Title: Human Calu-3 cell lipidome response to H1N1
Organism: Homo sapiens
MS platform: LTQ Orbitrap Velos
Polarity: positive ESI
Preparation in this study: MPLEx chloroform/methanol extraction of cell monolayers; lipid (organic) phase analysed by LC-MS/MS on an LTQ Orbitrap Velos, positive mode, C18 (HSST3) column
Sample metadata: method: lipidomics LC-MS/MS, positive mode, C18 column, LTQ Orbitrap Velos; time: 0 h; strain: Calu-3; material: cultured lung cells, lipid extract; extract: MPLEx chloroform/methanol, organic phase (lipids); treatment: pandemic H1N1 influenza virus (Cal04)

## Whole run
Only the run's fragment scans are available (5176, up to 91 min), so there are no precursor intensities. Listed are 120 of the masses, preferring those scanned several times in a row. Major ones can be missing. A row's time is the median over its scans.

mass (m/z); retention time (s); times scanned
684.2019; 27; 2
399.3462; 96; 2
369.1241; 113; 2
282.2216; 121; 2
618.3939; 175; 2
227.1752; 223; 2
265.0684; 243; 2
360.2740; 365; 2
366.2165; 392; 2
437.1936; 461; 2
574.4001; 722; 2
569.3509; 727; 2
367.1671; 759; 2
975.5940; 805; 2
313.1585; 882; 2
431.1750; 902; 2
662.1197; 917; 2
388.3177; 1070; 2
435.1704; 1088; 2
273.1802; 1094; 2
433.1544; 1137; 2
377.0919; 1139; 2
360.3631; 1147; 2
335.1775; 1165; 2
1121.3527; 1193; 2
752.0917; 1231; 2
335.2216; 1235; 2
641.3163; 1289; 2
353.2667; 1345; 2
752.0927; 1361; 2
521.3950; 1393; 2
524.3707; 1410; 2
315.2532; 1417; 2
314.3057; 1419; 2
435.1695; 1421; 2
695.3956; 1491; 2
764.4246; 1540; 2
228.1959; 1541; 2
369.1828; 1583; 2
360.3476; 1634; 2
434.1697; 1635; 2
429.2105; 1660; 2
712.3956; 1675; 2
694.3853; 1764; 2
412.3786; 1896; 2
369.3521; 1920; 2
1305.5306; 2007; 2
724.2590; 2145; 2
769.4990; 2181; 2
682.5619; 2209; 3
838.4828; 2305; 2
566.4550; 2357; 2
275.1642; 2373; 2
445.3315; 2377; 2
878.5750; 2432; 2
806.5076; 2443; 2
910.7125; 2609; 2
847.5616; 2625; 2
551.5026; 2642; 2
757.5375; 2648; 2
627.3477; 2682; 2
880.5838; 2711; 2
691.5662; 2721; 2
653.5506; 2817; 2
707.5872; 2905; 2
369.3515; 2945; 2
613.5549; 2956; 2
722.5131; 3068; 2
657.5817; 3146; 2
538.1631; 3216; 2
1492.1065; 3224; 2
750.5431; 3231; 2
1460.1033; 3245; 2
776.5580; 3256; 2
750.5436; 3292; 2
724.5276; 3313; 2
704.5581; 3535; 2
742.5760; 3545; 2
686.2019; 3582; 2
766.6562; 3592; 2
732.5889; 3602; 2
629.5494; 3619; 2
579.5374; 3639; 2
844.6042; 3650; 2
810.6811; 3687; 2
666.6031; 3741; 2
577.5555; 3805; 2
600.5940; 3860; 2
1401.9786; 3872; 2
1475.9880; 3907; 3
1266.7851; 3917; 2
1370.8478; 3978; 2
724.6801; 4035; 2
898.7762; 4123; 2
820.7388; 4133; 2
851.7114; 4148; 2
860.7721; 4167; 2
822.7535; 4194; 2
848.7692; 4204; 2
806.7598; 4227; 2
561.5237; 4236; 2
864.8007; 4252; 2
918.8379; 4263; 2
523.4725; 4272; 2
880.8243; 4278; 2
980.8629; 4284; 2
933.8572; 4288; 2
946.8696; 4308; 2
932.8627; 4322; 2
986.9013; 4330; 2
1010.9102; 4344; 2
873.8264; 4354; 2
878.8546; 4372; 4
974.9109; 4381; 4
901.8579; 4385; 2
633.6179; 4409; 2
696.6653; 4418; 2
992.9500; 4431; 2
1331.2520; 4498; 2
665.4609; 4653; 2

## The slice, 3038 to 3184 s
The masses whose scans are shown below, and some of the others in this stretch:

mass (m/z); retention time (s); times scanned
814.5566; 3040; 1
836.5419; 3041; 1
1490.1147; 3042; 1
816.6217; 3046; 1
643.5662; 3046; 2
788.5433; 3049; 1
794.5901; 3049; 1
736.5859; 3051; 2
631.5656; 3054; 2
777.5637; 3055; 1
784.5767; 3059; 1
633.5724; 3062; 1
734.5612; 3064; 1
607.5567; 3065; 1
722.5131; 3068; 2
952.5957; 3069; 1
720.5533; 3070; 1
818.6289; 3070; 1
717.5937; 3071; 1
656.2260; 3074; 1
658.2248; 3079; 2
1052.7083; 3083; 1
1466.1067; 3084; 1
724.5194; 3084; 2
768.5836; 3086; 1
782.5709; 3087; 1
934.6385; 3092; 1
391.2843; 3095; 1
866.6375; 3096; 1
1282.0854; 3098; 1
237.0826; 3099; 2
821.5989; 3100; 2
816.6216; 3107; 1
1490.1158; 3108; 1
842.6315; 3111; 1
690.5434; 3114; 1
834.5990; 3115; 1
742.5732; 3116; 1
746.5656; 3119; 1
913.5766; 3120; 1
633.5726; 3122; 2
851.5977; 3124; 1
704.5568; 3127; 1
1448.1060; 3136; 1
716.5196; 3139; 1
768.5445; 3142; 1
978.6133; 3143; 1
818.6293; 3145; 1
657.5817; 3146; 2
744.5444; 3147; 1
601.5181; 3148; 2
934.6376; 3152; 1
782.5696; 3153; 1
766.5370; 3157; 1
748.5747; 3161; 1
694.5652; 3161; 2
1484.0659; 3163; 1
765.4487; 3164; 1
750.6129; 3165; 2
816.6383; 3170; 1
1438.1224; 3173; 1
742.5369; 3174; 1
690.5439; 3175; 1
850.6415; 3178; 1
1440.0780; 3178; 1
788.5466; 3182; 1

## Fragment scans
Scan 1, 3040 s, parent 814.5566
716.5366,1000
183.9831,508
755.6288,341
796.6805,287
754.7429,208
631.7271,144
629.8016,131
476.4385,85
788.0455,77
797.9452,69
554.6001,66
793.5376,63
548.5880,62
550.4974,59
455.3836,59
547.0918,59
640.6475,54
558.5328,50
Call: A weak lead: PS 36:0, C42H82NO10P, [M+Na]+.

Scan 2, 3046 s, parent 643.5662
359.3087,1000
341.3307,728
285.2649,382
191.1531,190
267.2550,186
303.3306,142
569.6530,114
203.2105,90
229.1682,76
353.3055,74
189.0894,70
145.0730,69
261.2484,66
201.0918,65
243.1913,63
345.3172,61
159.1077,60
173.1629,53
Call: Tentative composition C42H75O4+. This scan alone may not settle the call.

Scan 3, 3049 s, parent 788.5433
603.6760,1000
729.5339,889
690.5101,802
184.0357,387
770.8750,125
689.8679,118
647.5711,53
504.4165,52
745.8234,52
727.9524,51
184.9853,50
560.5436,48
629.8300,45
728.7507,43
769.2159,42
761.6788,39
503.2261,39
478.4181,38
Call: Tentative composition C42H79NO10P+. This scan alone may not settle the call.

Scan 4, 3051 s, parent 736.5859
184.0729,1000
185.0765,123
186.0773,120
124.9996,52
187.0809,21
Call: A weak lead: PC O-32:0;O, C40H82NO8P, [M+H]+.
Peak assignments: 124.9996: C2H6O4P+; 184.0729: C5H15NO4P+

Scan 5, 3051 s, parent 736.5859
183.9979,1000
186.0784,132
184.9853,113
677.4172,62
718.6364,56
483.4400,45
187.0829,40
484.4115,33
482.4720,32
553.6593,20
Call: Tentative composition C40H83NO8P+. This scan alone may not settle the call. Much of the strong signal is not assigned to this ion.

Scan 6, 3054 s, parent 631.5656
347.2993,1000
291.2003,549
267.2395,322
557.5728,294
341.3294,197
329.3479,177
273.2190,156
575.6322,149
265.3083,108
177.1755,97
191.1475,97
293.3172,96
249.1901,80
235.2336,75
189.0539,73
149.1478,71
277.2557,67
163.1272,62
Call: Tentative composition C41H75O4+. This scan alone may not settle the call.

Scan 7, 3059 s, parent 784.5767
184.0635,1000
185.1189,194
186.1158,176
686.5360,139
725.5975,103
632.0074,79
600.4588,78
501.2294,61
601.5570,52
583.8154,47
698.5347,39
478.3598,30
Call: Tentative composition C44H81NO8P+. The selected precursor is its M+2 isotope peak.

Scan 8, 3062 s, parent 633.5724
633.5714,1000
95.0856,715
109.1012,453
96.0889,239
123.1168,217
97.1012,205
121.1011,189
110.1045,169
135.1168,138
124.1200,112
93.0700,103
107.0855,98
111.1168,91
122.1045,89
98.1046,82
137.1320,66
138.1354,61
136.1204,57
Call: By mass alone: 137.1320 C10H17+, 135.1168 C10H15+, 123.1168 C9H15+, 121.1011 C9H13+, 111.1168 C8H15+, 109.1012 C8H13+, 107.0855 C8H11+, 97.1012 C7H13+, 95.0856 C7H11+, 93.0700 C7H9+.

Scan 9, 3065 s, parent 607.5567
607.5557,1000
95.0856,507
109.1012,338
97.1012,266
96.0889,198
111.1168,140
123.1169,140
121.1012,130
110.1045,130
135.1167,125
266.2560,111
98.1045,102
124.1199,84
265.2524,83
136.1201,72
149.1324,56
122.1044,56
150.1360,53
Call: By mass alone: 149.1324 C11H17+, 135.1167 C10H15+, 123.1169 C9H15+, 121.1012 C9H13+, 111.1168 C8H15+, 109.1012 C8H13+, 97.1012 C7H13+, 95.0856 C7H11+.

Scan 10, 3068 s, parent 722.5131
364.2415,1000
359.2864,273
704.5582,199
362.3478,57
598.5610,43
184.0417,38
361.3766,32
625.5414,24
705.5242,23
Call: Ion formula C41H73NO7P+; adduct and structure open. This scan alone may not settle the call.

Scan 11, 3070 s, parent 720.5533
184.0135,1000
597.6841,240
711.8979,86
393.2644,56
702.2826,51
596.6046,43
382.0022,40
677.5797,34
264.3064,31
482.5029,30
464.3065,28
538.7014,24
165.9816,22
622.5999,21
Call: Tentative composition C39H79NO8P+.
Peak assignments: 393.2644: C23H37O5+

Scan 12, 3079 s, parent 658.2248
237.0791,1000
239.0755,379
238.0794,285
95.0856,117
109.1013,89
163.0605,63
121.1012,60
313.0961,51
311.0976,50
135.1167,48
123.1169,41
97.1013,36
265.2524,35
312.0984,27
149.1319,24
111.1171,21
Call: By mass alone: 121.1012 C9H13+, 109.1013 C8H13+, 95.0856 C7H11+. Tentative formulas, best first: C31H36N3O13+, score 0.12.

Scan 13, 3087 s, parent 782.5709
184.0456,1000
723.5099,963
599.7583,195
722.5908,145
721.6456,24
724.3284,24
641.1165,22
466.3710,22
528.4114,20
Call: Tentative composition C44H81NO8P+. Much of the strong signal is not assigned to this ion.

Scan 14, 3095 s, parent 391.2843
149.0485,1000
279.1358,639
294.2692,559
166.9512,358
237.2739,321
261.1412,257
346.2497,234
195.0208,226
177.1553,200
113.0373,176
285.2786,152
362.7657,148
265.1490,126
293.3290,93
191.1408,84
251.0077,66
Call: Tentative composition C24H39O4+. This scan alone may not settle the call. Much of the strong signal is not assigned to this ion.

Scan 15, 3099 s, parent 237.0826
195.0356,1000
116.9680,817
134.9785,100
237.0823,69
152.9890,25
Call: Likely inorganic or metal-containing ion.

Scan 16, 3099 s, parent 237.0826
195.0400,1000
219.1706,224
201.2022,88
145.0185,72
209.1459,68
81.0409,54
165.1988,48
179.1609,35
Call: Likely inorganic or metal-containing ion. This scan alone may not settle the call.

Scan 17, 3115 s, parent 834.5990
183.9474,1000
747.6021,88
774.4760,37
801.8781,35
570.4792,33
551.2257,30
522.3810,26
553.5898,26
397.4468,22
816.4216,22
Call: Tentative composition C48H85NO8P+. This scan alone may not settle the call. Much of the strong signal is not assigned to this ion.

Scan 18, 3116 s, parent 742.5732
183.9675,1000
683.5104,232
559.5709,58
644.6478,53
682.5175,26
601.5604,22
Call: Tentative composition C42H81NO7P+. This scan alone may not settle the call. Much of the strong signal is not assigned to this ion.

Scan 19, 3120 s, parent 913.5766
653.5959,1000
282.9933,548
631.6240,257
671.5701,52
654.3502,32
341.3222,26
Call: Ion C47H87NaO13P+, likely [M+Na]+ of C47H87O13P; structure open. This scan alone may not settle the call.
Peak assignments: 653.5959: C39H83NaO3P+; 671.5701: C38H81NaO5P+

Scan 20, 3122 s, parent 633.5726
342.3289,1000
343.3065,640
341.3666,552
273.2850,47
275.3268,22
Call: Tentative composition C41H75O4+. The selected precursor is its M+2 isotope peak.

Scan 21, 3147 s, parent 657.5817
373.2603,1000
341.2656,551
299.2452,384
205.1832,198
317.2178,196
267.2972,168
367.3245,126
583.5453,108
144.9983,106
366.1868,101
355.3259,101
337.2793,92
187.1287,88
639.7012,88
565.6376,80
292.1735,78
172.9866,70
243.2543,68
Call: Ion formula C43H77O4+; adduct and structure open. This scan alone may not settle the call.

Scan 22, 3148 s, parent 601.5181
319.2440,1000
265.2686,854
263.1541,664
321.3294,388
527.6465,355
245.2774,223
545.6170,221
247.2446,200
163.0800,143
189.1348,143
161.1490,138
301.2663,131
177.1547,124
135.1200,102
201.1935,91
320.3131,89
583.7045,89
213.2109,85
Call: Tentative composition C39H69O4+. This scan alone may not settle the call.

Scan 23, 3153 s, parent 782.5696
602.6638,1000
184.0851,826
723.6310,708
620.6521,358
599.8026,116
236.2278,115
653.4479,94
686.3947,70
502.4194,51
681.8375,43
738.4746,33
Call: Tentative composition C44H81NO8P+. Much of the strong signal is not assigned to this ion.

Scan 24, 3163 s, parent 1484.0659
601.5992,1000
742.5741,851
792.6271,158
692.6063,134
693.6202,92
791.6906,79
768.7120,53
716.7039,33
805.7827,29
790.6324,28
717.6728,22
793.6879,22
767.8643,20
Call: Tentative composition C82H153N2O16P2+. Another ion of the same compound would help confirm this. Much of the strong signal is not assigned to this ion.

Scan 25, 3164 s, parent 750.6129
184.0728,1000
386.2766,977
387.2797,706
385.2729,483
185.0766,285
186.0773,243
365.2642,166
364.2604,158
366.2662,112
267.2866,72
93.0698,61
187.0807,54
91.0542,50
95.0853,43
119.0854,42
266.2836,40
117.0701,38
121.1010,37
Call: By mass alone: 93.0698 C7H9+, 91.0542 C7H7+.

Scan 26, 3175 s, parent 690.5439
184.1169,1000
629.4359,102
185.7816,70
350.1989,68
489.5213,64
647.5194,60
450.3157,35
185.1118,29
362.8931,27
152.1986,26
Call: Tentative composition C38H77NO7P+. This scan alone may not settle the call. Much of the strong signal is not assigned to this ion.

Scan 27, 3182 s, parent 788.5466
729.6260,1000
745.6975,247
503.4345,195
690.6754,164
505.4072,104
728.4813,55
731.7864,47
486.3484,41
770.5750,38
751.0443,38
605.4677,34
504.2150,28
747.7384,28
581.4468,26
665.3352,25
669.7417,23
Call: Tentative composition C42H79NO10P+. This scan alone may not settle the call. Much of the strong signal is not assigned to this ion.

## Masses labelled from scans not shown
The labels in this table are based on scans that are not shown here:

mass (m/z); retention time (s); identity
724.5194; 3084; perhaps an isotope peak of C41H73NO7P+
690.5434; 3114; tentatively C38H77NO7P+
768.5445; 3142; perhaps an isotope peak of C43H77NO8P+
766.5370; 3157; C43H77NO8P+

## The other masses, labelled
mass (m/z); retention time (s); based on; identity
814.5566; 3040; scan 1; tentatively PS 36:0, C42H82NO10P [M+Na]+
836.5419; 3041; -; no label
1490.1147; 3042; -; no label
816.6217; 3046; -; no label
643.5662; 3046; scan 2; tentatively C42H75O4+
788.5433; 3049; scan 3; tentatively C42H79NO10P+
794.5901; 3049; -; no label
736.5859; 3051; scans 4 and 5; tentatively PC O-32:0;O, C40H82NO8P [M+H]+
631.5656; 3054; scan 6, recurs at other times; tentatively C41H75O4+ (perhaps background, or a peak's tail)
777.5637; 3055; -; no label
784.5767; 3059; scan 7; perhaps an isotope peak of C44H81NO8P+
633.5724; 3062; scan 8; no label
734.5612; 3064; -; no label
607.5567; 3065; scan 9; no label
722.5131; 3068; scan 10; probably C41H73NO7P+
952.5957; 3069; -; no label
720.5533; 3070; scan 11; tentatively C39H79NO8P+
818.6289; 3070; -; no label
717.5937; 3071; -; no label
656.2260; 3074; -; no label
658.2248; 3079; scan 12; no label
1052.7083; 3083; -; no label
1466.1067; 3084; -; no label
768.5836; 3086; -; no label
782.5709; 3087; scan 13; tentatively C44H81NO8P+ (the spectrum may be mixed)
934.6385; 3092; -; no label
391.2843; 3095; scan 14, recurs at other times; tentatively C24H39O4+ (the spectrum may be mixed) (perhaps background, or a peak's tail)
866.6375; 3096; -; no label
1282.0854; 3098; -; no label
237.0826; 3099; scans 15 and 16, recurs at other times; probably an inorganic or metal-containing ion (perhaps background, or a peak's tail)
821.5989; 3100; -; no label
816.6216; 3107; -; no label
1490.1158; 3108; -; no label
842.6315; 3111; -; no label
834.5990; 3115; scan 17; tentatively C48H85NO8P+ (the spectrum may be mixed)
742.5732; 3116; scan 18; tentatively C42H81NO7P+ (the spectrum may be mixed)
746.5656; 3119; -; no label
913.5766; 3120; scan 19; probably C47H87O13P [M+Na]+
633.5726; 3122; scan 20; perhaps an isotope peak of C41H75O4+
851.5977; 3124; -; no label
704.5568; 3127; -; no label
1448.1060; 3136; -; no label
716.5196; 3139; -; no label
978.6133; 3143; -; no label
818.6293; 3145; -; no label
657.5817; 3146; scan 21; probably C43H77O4+
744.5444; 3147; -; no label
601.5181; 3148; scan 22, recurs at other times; tentatively C39H69O4+ (perhaps background, or a peak's tail)
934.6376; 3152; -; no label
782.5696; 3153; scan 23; tentatively C44H81NO8P+ (the spectrum may be mixed)
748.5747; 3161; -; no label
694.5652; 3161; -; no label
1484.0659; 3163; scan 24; tentatively C82H153N2O16P2+ (the spectrum may be mixed)
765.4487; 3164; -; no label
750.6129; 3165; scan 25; no label
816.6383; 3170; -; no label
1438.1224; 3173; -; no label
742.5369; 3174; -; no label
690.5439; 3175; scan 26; tentatively C38H77NO7P+ (the spectrum may be mixed)
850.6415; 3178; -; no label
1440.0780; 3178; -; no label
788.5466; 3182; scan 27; tentatively C42H79NO10P+ (the spectrum may be mixed)